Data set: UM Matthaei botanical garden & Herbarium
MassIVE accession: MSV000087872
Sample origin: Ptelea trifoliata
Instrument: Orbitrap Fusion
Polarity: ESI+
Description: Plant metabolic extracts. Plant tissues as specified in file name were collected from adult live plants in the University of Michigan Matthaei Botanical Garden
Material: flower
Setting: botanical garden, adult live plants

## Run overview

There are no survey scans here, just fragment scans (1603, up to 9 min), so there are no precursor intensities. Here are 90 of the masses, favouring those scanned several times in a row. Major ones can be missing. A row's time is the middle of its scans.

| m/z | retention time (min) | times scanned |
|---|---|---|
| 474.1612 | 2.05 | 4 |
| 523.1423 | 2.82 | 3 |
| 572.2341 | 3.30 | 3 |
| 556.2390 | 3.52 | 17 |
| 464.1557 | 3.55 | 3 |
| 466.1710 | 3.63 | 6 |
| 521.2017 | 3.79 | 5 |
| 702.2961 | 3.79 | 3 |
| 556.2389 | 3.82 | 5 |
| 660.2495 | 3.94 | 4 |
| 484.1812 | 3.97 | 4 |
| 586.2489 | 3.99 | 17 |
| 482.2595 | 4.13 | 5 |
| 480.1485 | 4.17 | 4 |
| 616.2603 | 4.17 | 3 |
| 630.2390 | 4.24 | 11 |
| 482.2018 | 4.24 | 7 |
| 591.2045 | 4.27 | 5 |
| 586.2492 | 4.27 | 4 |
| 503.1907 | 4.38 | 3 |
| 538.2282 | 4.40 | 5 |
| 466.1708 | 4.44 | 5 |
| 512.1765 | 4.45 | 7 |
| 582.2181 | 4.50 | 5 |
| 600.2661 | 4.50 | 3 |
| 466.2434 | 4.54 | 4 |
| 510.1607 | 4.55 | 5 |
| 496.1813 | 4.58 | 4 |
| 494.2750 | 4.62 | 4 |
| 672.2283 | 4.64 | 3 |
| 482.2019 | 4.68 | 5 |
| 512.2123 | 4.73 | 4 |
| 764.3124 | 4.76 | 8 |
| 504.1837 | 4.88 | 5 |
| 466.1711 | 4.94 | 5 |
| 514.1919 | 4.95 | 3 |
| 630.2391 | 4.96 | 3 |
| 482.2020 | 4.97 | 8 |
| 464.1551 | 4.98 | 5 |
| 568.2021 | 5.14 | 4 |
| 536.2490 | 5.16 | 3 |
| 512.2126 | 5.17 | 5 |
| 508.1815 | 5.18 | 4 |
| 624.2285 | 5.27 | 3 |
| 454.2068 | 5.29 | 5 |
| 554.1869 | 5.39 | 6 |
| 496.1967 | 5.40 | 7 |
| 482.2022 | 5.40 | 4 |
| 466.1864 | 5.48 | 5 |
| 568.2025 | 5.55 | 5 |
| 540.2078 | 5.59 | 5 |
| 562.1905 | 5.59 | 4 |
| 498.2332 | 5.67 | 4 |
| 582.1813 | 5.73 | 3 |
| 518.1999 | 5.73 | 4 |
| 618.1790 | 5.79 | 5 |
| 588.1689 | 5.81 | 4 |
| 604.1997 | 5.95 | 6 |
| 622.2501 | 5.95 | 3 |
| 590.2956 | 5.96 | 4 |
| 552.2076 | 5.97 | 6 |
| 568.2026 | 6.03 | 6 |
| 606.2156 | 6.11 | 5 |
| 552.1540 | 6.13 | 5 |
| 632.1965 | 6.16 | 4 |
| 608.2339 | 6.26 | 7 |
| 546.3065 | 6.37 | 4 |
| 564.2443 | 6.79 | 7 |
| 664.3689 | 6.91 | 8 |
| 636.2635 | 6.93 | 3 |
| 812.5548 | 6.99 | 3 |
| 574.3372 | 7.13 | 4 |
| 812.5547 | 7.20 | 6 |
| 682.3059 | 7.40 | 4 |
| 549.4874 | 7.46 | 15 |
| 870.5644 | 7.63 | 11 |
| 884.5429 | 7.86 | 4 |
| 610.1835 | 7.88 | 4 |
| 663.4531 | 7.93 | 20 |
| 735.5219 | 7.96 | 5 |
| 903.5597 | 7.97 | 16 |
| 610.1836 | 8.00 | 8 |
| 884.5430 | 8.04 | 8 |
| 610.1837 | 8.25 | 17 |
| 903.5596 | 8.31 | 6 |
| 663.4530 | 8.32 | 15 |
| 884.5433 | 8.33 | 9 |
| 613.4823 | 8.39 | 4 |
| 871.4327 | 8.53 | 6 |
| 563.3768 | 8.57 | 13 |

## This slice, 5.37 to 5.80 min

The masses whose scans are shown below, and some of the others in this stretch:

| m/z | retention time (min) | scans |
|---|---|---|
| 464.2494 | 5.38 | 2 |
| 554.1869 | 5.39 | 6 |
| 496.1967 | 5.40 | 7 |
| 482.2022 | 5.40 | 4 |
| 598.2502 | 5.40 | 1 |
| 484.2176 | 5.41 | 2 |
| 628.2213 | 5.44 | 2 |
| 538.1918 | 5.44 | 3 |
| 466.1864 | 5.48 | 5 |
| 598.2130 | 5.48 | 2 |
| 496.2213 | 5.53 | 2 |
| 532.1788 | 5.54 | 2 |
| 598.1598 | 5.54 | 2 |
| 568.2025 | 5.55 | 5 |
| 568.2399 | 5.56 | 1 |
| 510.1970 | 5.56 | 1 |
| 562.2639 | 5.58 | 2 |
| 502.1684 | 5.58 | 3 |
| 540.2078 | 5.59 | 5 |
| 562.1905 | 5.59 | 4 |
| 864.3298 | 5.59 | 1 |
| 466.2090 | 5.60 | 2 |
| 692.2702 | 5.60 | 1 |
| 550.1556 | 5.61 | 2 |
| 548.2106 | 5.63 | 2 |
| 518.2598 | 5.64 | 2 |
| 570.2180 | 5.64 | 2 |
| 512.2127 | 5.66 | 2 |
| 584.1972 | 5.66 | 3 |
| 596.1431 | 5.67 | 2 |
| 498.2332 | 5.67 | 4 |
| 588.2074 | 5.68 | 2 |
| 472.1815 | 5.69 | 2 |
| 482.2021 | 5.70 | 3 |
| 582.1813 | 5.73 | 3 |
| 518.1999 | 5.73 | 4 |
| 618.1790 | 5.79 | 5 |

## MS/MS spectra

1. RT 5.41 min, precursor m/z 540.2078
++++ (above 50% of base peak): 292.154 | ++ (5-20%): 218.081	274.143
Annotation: Ion formula C25H34NO12+; adduct and structure open.
Peak formulas, by exact mass: 292.154 C16H22NO4+; 274.143 C16H20NO3+; 218.081 C12H12NO3+

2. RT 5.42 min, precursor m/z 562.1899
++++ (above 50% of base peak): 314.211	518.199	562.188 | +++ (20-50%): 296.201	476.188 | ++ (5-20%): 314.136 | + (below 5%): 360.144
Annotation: Tentative composition C25H33NNaO12+. This ion alone may not settle the call.
Peak formulas, by exact mass: 562.188 C25H33NNaO12+ precursor; 518.199 C24H33NNaO10+ (CO2 lost); 476.188 C22H31NNaO9+ (C3H2O3 lost); 360.144 C19H22NO6+; 314.211 C20H28NO2+; 314.136 C16H21NNaO4+; 296.201 C20H26NO+

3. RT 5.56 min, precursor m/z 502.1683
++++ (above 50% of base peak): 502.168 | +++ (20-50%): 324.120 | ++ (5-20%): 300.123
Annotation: Likely formula C23H29NO10 ([M+Na]+, ion C23H29NNaO10+).
Peak formulas, by exact mass: 502.168 C23H29NNaO10+ precursor; 324.120 C17H19NNaO4+; 300.123 C17H18NO4+

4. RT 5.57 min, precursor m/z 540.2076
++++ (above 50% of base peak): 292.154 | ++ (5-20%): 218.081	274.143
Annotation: Ion formula C25H34NO12+; adduct and structure open.
Peak formulas, by exact mass: 292.154 C16H22NO4+; 274.143 C16H20NO3+; 218.081 C12H12NO3+

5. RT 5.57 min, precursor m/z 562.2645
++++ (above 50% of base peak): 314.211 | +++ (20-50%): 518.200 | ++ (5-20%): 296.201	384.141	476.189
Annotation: Formula candidates: C29H40NO10+ 0.70. Assuming C29H40NO10+: fragments: 518.200 C26H32NO10+, 476.189 C24H30NO9+, 314.211 C20H28NO2+, 296.201 C20H26NO+.

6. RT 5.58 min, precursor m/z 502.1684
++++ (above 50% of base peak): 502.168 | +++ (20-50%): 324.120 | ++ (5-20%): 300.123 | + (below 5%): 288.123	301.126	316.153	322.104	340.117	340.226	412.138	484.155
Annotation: Likely formula C23H29NO10 ([M+Na]+, ion C23H29NNaO10+).
Peak formulas, by exact mass: 502.168 C23H29NNaO10+ precursor; 324.120 C17H19NNaO4+; 322.104 C17H17NNaO4+; 300.123 C17H18NO4+; 288.123 C16H18NO4+

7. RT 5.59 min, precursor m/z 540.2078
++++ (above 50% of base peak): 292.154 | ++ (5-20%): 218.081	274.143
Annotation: Ion formula C25H34NO12+; adduct and structure open.
Peak formulas, by exact mass: 292.154 C16H22NO4+; 274.143 C16H20NO3+; 218.081 C12H12NO3+

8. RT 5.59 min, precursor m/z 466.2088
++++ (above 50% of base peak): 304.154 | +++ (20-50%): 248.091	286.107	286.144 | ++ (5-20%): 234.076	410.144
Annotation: Tentative composition C23H32NO9+. This scan alone may not settle the call.
Peak formulas, by exact mass: 410.144 C19H24NO9+ (C4H8 lost); 304.154 C17H22NO4+; 286.144 C17H20NO3+; 286.107 C16H16NO4+; 248.091 C13H14NO4+; 234.076 C12H12NO4+

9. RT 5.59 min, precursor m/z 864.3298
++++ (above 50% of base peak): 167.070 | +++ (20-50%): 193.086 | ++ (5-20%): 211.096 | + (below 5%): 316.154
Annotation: Likely formula C41H50O19 ([M+NH4]+, ion C41H54NO19+).
Peak formulas, by exact mass: 316.154 C18H22NO4+; 211.096 C11H15O4+; 193.086 C11H13O3+; 167.070 C9H11O3+

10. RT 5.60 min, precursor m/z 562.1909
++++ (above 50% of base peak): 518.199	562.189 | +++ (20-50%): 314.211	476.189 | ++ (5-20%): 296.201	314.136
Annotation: Likely formula C25H33NO12 ([M+Na]+, ion C25H33NNaO12+). This ion alone may not settle the call.
Peak formulas, by exact mass: 562.189 C25H33NNaO12+ precursor; 518.199 C24H33NNaO10+ (CO2 lost); 476.189 C22H31NNaO9+ (C3H2O3 lost); 314.211 C20H28NO2+; 314.136 C16H21NNaO4+; 296.201 C20H26NO+

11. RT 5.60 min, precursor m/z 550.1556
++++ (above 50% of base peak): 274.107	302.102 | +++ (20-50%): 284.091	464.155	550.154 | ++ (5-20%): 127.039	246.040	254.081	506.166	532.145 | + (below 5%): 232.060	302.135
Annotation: Tentative composition C25H28NO13+.
Peak formulas, by exact mass: 550.154 C25H28NO13+ precursor; 532.145 C25H26NO12+ (H2O lost); 506.166 C24H28NO11+ (CO2 lost); 464.155 C22H26NO10+ (C3H2O3 lost); 302.102 C16H16NO5+; 284.091 C16H14NO4+; 274.107 C15H16NO4+; 254.081 C15H12NO3+; 246.040 C12H8NO5+; 232.060 C12H10NO4+; 127.039 C6H7O3+

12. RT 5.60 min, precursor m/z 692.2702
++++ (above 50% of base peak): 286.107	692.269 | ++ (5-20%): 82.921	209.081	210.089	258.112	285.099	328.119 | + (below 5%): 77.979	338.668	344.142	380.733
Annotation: Formula candidates: C37H42NO12+ 0.55. Assuming C37H42NO12+: peaks explained: 344.142 C26H18N+, 328.119 C18H18NO5+, 286.107 C16H16NO4+, 258.112 C15H16NO3+, 209.081 C11H13O4+.

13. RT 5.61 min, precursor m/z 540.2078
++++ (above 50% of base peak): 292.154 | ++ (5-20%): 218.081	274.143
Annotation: Appears at about the same time as scan 10, and the two masses fit one molecule, C25H33NO12, as [M+Na]+ there and [M+H]+ here. That would make the ion C25H34NO12+.
Peak formulas, by exact mass: 292.154 C16H22NO4+; 274.143 C16H20NO3+; 218.081 C12H12NO3+

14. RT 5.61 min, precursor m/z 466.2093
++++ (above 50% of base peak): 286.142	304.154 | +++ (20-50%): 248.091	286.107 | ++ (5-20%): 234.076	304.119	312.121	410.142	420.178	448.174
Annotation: Formula candidates: C23H32NO9+ 0.15.

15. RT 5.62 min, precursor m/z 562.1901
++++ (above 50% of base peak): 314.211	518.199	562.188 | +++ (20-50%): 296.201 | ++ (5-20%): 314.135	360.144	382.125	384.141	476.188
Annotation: Formula candidates: C25H33NNaO12+ 0.56. Top candidate: [M+Na]+ of C25H33NO12. Assuming C25H33NNaO12+: fragment formulas: 518.199 C24H33NNaO10+, 476.188 C22H31NNaO9+, 384.141 C19H23NNaO6+, 382.125 C19H21NNaO6+, 314.211 C20H28NO2+, 314.135 C16H21NNaO4+, 296.201 C20H26NO+. Losses from the precursor: CO2 to 518.199, C3H2O3 to 476.188.

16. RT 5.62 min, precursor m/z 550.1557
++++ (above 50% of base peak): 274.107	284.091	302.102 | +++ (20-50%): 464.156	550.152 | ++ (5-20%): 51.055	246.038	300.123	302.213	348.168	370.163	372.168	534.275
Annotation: Tentative composition C25H28NO13+.
Peak formulas, by exact mass: 550.152 C25H28NO13+ precursor; 464.156 C22H26NO10+ (C3H2O3 lost); 370.163 C21H24NO5+; 302.102 C16H16NO5+; 300.123 C17H18NO4+; 284.091 C16H14NO4+; 274.107 C15H16NO4+; 246.038 C9H10O8+•

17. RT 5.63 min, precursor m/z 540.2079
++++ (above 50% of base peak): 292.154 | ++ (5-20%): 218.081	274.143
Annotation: Comes out with scan 10, and together they fit one molecule, C25H33NO12, as [M+Na]+ there and [M+H]+ here. The ion is then C25H34NO12+.
Peak formulas, by exact mass: 292.154 C16H22NO4+; 274.143 C16H20NO3+; 218.081 C12H12NO3+

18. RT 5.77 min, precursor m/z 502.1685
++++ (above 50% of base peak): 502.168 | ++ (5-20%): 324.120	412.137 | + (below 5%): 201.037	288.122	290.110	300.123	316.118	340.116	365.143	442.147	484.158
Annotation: Likely formula C23H29NO10 ([M+Na]+, ion C23H29NNaO10+).
Peak formulas, by exact mass: 502.168 C23H29NNaO10+ precursor; 484.158 C23H27NNaO9+ (H2O lost); 442.147 C21H25NNaO8+ (C2H4O2 lost); 412.137 C20H23NNaO7+ (C3H6O3 lost); 340.116 C17H19NNaO5+; 324.120 C17H19NNaO4+; 316.118 C17H18NO5+; 300.123 C17H18NO4+; 201.037 C6H10NaO6+

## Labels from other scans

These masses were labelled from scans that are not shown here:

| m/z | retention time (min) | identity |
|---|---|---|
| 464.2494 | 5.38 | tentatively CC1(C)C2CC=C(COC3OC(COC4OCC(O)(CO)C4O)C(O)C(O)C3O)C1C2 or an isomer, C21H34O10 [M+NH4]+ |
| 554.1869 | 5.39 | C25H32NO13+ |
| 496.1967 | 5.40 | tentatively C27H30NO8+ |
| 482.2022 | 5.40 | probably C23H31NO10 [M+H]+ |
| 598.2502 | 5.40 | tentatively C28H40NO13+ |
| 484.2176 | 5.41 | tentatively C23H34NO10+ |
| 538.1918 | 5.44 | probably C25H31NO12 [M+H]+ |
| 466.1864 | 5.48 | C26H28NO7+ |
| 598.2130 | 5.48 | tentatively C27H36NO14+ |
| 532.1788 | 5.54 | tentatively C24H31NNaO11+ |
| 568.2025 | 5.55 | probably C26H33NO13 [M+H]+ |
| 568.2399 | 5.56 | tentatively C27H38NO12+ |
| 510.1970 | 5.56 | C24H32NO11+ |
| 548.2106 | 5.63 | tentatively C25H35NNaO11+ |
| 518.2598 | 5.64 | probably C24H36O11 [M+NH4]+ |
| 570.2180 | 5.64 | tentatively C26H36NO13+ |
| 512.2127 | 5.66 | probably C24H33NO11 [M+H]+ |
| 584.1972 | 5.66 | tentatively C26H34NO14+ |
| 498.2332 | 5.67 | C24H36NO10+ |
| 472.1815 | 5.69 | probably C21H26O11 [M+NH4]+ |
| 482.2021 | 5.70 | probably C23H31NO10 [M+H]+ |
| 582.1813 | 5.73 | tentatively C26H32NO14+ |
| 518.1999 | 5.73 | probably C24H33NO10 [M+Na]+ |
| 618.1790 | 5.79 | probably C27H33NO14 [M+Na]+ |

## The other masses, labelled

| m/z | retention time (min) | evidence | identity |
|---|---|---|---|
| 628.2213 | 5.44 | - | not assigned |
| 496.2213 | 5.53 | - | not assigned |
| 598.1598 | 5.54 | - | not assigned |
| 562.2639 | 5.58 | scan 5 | not assigned |
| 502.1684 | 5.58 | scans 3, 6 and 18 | probably C23H29NO10 [M+Na]+ |
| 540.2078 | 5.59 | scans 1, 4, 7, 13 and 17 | probably C25H33NO12 [M+H]+ |
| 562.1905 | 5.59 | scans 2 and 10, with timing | probably [M+Na]+ of the molecule that gives 540.2078 (C25H33NO12) |
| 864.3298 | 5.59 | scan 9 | probably C41H50O19 [M+NH4]+ |
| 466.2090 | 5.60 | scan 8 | tentatively C23H32NO9+ |
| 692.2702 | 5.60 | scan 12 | not assigned |
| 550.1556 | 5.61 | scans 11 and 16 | tentatively C25H28NO13+ |
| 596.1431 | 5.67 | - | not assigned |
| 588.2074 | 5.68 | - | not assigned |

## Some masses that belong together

- At 5.59 min, 2 masses probably come from one molecule, C25H33NO12: 540.2078 [M+H]+ and 562.1905 [M+Na]+.